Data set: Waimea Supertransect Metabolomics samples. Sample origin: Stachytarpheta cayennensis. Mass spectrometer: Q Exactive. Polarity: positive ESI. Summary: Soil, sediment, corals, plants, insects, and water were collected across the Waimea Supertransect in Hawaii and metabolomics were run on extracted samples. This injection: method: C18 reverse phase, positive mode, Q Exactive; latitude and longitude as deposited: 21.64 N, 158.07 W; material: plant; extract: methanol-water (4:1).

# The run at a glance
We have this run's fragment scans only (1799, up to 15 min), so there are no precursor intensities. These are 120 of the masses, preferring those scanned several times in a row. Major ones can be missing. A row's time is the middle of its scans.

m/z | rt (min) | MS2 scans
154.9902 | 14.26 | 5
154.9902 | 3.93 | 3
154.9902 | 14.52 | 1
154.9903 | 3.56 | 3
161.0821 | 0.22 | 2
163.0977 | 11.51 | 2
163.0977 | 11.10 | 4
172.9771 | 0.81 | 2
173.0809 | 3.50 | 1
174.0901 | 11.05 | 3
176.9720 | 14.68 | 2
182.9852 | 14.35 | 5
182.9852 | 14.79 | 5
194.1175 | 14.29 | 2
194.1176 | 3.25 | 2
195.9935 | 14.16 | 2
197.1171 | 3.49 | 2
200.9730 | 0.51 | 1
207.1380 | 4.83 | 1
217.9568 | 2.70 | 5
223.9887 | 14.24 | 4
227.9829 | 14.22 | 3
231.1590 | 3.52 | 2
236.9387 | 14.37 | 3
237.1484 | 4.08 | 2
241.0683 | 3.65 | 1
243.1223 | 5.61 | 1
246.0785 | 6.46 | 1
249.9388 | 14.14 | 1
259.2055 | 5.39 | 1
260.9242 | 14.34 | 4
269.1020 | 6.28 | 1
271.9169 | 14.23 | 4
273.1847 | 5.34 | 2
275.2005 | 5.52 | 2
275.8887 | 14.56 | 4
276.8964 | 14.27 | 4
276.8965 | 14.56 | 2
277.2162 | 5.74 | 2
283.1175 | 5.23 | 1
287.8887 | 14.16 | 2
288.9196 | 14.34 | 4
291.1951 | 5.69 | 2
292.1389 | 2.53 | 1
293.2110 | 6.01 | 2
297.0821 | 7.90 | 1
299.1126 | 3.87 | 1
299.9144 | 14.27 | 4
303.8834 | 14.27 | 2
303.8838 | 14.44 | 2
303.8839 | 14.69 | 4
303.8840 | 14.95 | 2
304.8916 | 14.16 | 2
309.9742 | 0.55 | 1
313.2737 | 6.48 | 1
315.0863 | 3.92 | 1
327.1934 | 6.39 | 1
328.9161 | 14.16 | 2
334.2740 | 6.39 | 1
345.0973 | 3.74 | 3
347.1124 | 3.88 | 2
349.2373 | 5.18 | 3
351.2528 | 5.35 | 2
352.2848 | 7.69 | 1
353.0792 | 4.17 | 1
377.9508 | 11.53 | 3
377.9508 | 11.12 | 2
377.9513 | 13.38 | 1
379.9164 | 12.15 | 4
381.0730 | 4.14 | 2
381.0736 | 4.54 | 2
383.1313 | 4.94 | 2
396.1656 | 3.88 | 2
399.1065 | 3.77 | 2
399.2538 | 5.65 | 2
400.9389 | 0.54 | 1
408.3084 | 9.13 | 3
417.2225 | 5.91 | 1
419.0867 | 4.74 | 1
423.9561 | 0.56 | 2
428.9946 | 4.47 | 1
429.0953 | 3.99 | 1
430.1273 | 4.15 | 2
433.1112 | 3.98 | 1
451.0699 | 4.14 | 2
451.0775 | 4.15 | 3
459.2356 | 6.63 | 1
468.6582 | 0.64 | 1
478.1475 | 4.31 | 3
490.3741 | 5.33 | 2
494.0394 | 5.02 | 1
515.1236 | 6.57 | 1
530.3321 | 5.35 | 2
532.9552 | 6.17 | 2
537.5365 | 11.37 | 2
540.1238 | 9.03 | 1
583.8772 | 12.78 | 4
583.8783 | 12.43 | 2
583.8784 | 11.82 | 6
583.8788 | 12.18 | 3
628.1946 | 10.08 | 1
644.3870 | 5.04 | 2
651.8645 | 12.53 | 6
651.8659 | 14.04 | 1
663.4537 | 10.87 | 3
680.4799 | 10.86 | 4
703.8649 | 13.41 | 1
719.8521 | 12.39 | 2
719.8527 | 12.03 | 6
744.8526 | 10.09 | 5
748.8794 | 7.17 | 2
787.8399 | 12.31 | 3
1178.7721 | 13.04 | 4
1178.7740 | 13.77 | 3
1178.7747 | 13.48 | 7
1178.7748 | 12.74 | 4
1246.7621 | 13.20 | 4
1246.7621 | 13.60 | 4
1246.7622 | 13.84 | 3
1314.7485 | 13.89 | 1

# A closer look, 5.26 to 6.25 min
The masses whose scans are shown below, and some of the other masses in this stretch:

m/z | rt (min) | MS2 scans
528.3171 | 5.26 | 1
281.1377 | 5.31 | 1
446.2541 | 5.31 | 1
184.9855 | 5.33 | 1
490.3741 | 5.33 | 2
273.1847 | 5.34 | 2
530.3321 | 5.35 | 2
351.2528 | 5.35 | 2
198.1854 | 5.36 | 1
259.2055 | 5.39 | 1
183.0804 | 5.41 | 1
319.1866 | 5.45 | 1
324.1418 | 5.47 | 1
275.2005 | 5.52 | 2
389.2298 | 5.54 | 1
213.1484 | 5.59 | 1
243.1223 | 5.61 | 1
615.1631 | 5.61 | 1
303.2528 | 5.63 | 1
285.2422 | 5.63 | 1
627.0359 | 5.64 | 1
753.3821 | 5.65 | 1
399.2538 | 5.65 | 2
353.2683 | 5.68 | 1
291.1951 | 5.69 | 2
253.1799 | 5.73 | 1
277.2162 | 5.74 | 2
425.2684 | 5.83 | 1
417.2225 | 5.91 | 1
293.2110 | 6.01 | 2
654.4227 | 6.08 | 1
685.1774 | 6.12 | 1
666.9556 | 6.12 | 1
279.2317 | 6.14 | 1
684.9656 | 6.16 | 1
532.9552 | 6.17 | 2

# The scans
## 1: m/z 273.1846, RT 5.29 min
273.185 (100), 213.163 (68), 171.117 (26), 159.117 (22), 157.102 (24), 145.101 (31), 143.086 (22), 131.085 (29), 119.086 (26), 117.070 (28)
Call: The ion is C18H25O2+. Confidence 1.00.

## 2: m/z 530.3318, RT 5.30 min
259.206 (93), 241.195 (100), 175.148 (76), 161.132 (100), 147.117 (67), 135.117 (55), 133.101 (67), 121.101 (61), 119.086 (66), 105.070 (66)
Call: C27H48NO9+; most likely C27H44O9 as [M+NH4]+. No structure assigned. Confidence 0.97.

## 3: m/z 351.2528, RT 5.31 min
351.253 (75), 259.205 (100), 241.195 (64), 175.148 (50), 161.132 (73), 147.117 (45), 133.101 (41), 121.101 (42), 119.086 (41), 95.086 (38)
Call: Peaks explained: 259.205 C18H27O+, 241.195 C18H25+, 175.148 C13H19+, 161.132 C12H17+, 147.117 C11H15+, 121.101 C9H13+. The ion is C21H35O4+. Confidence 1.00.

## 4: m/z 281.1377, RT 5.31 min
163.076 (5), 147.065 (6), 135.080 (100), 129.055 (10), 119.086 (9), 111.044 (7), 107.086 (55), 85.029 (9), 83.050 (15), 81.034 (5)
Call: The ion is C15H21O5+. Confidence 0.99.
Chance of each structure for C15H22O6 [M+H-H2O]+:
  Cc1ccc(C2OC(CO)C(O)C(C(O)CO)O2)cc1C, p=9%
  Cc1ccc(C2OCC(O)C(C(O)C(O)CO)O2)c(C)c1, p=5%
  none of these, p=86%

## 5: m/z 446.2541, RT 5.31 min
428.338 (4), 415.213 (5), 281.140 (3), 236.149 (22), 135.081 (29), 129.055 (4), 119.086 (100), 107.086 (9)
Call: Fragment formulas: 236.149 C10H22NO5+, 135.081 C9H11O+, 119.086 C9H11+, 107.086 C8H11+. The ion is C25H36NO6+. Confidence 1.00.

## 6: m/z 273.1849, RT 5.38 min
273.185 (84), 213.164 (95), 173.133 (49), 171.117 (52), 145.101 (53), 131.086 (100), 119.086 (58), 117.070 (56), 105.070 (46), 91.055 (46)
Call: Peaks explained: 213.164 C16H21+, 131.086 C10H11+. The ion is C18H25O2+. Confidence 1.00.

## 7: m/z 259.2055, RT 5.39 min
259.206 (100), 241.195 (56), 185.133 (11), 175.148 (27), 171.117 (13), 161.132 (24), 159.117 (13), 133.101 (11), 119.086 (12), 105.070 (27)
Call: Peaks explained: 241.195 C18H25+, 175.148 C13H19+, 161.132 C12H17+, 105.070 C8H9+. The ion is C18H27O+. Confidence 1.00. Class: Fatty Acyls.

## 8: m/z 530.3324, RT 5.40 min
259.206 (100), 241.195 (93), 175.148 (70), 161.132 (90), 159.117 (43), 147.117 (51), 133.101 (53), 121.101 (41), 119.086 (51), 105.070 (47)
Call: Fragments: 259.206 C18H27O+, 241.195 C18H25+. C27H48NO9+; most likely C27H44O9 as [M+NH4]+. No structure assigned. Confidence 0.97.

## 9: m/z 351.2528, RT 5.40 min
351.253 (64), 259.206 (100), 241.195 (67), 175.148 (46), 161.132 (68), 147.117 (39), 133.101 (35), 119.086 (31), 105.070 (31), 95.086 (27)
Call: The ion is C21H35O4+. Confidence 1.00.

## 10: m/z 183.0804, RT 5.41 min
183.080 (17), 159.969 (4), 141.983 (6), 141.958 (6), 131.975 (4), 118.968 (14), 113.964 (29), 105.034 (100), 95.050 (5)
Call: C13H10O, seen as [M+H]+; assigned to Benzophenone, O=C(c1ccccc1)c1ccccc1. Confidence 0.92. Class: Benzene and substituted derivatives.
Chance of each structure for C13H10O [M+H]+:
  Benzophenone, O=C(c1ccccc1)c1ccccc1, p=92%
  none of these, p=8%

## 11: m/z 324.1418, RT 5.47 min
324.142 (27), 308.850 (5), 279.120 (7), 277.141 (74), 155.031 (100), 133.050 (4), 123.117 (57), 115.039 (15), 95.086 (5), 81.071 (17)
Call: C14H23NNaO6+; most likely C14H23NO6 as [M+Na]+. No structure assigned. Confidence 0.97. Class: Fatty Acyls.

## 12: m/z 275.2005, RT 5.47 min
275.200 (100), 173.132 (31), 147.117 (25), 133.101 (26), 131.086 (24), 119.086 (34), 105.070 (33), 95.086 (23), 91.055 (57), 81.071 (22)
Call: Fragments: 173.132 C13H17+, 147.117 C11H15+, 133.101 C10H13+, 119.086 C9H11+, 105.070 C8H9+, 91.055 C7H7+. The ion is C18H27O2+. Confidence 1.00. Class: Fatty Acyls.

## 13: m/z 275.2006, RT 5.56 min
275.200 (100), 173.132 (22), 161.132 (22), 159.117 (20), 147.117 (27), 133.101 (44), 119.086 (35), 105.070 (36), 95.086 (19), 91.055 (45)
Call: The ion is C18H27O2+. Confidence 1.00. Class: Fatty Acyls.

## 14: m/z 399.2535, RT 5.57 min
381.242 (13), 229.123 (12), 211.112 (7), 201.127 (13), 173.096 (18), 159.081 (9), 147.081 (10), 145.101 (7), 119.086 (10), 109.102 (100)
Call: The ion is C25H35O4+. Confidence 0.97. Class: Prenol lipids.

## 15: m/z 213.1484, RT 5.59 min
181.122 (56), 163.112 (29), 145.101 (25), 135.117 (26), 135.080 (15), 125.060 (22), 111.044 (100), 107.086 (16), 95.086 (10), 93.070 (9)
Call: Fragment formulas: 181.122 C11H17O2+, 111.044 C6H7O2+. The ion is C12H21O3+. Confidence 1.00.

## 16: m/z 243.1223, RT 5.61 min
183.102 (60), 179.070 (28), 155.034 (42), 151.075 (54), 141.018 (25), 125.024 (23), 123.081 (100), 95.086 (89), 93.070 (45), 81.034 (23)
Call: Mass differences fit C2H4O2 to 183.102. Assigned product ions: 123.081 C8H11O+, 95.086 C7H11+. Tentative composition C12H19O5+. Confidence 0.84.

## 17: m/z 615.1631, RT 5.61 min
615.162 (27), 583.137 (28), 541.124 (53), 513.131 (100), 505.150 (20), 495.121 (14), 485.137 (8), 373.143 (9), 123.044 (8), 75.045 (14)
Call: Mass differences fit CH4O to 583.137. No confident formula. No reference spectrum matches.

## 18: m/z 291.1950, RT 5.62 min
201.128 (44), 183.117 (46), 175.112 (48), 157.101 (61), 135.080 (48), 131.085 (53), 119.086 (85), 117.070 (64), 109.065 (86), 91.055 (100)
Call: The ion is C18H27O3+. Confidence 0.99.

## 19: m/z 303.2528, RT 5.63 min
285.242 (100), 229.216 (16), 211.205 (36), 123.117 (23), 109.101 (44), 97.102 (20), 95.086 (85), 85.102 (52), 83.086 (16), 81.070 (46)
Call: The precursor loses H2O (water) to 285.242. Level 3: C17H34O4 | [M+H]+ | MG 14:0 or isomer. Compound class: monoacylglycerol.

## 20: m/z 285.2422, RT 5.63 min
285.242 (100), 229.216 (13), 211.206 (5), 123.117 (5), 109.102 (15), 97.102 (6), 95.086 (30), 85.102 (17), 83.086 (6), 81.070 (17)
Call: Appears at about the same time as scan 19, and the two masses fit one molecule, C17H34O4, as [M+H]+ there and [M+H-H2O]+ here. So this ion is probably C17H33O3+.

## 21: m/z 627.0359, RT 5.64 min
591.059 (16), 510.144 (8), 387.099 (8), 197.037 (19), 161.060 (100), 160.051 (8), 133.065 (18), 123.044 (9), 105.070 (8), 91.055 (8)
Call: Mass differences fit HCl to 591.059. No confident formula. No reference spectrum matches.

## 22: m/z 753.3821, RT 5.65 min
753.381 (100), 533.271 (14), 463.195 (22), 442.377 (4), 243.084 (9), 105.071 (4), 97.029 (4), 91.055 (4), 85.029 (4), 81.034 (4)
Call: C40H58NaO12+; most likely C40H58O12 as [M+Na]+. No structure assigned. Confidence 0.71.
Chance of each structure for C40H58O12 [M+Na]+:
  C=C1CC2CCC34CC5OC6C(OC7CCC(CC(=O)CC8C(CC9OC(CCC1O2)CC(C)C9=C)OC(CC(O)CO)C8OC)OC7C6O3)C5O4, p=39%
  C=C1CC2CCC34CC5OC6(CC7OC(CCC7OC6C5O3)CC(=O)CC3C(CC5OC(CCC1O2)CC(C)C5=C)OC(CC(O)CO)C3OC)O4, p=3%
  C=C1CC2CCC34CC5OC6C(CC7CCC(CC(=O)OC8C(CC9OC(CCC1O2)CC(C)C9=C)OC(CC(O)CO)C8OC)OC7C6O3)C5O4, p=3%
  none of these, p=55%

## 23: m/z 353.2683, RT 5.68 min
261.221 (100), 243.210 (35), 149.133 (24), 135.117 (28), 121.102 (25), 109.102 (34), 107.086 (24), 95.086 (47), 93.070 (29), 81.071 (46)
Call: The ion is C21H37O4+. Confidence 1.00. Class: Fatty Acyls.

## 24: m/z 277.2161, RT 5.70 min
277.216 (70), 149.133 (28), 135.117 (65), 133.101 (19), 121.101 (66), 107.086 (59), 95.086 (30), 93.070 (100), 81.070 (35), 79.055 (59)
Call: The ion is C18H29O2+. Confidence 1.00.

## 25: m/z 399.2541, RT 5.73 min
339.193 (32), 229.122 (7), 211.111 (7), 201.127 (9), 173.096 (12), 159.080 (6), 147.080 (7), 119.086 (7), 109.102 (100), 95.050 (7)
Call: Fragment formulas: 201.127 C14H17O+, 173.096 C12H13O+, 119.086 C9H11+, 109.102 C8H13+. C25H35O4+; most likely C25H34O4 as [M+H]+. No structure assigned. Confidence 0.93. Class: Prenol lipids.

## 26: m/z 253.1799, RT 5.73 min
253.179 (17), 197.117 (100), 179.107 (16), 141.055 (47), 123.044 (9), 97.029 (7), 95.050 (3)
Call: C15H25O3+; most likely C15H24O3 as [M+H]+. No structure assigned. Confidence 0.94.
Chance of each structure for C15H24O3 [M+H]+:
  5,7-ditert-butyl-8-oxabicyclo[3.2.1]octane-3,6-dione, CC(C)(C)C1C(=O)C2(C(C)(C)C)CC(=O)CC1O2, p=9%
  CC(C)(C)CC(=O)C=CC=CC(=O)OC(C)(C)C (in silico), p=4%
  none of these, p=87%

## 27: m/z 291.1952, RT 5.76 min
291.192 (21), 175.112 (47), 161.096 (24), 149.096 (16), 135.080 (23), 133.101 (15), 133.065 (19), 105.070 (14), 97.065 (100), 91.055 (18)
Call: The ion is C18H27O3+. Confidence 1.00.

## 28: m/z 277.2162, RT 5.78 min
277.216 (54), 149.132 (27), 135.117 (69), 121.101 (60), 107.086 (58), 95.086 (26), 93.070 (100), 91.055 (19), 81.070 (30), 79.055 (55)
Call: The ion is C18H29O2+. Confidence 1.00.

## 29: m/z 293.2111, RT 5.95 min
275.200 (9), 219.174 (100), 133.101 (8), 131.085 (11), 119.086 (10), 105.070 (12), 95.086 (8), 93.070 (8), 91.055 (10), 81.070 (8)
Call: Assigned product ions: 219.174 C15H23O+, 131.085 C10H11+, 105.070 C8H9+. Level 3: related to the [M+H-H2O]+ ion of Walleminone, C=C1CC(O)C(O)C(C)C(=O)CC2C1CC2(C)C, with +C3H6O (+58.0419 Da). Ion formula C18H29O3+. The formula is firmer than the structure.

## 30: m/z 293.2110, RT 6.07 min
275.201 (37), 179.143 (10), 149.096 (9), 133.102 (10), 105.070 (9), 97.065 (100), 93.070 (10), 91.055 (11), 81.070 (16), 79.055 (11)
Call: Peaks explained: 275.201 C18H27O2+, 97.065 C6H9O+, 81.070 C6H9+. The ion is C18H29O3+. Confidence 1.00.

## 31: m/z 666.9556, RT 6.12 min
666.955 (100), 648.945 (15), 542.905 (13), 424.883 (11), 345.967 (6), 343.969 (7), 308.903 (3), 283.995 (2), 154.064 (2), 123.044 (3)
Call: Reads as inorganic or metal-containing ion. Confidence 0.65.

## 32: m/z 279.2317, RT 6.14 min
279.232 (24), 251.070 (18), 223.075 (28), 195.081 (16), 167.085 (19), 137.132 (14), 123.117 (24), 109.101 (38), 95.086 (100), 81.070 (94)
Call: The ion is C18H31O2+. Confidence 1.00.

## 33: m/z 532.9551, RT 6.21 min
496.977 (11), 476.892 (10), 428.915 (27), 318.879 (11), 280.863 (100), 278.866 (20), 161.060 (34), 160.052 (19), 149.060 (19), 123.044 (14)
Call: Reads as inorganic or metal-containing ion. Confidence 0.80.

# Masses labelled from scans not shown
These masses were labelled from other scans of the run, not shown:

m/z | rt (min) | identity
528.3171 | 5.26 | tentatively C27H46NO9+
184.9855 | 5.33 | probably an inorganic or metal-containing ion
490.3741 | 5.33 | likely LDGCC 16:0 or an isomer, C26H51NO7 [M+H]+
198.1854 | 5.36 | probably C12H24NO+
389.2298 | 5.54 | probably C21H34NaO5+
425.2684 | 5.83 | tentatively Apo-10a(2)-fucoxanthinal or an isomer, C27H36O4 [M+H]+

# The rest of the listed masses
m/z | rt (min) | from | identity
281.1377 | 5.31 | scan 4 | C15H21O5+
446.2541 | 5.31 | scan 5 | C25H36NO6+
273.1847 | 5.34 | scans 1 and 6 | C18H25O2+
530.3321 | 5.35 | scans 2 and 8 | probably C27H44O9 [M+NH4]+
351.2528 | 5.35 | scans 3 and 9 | C21H35O4+
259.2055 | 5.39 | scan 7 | C18H27O+
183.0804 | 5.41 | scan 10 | Benzophenone, C13H10O [M+H]+, usually a lab contaminant
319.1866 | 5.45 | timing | probably [M+NH4]+ of the molecule that gives 324.1418 (C14H23NO6)
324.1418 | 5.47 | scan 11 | probably C14H23NO6 [M+Na]+
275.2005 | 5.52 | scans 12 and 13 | C18H27O2+
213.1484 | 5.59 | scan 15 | C12H21O3+
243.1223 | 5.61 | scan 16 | tentatively C12H19O5+
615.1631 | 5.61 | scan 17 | not assigned
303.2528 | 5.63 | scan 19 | tentatively MG 14:0 or an isomer, C17H34O4 [M+H]+
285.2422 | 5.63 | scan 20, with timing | probably [M+H-H2O]+ of the molecule that gives 303.2528 (tentatively MG 14:0 or an isomer)
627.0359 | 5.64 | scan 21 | not assigned
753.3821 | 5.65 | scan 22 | probably C40H58O12 [M+Na]+
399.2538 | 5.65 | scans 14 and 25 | probably C25H34O4 [M+H]+
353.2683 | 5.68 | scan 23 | C21H37O4+
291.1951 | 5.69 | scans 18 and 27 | C18H27O3+
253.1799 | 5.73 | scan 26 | probably C15H24O3 [M+H]+
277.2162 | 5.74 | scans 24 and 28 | C18H29O2+
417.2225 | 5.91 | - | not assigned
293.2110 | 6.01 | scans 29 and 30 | C18H29O3+
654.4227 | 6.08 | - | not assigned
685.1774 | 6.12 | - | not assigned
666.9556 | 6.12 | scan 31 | probably an inorganic or metal-containing ion
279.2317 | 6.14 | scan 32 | C18H31O2+
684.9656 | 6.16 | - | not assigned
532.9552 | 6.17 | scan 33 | probably an inorganic or metal-containing ion

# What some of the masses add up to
- At 5.47 min, 2 masses probably come from one molecule, C14H23NO6: 324.1418 [M+Na]+ and 319.1866 [M+NH4]+.
- At 5.63 min, 2 masses probably come from one molecule, tentatively MG 14:0 or an isomer (C17H34O4): 303.2528 [M+H]+ and 285.2422 [M+H-H2O]+.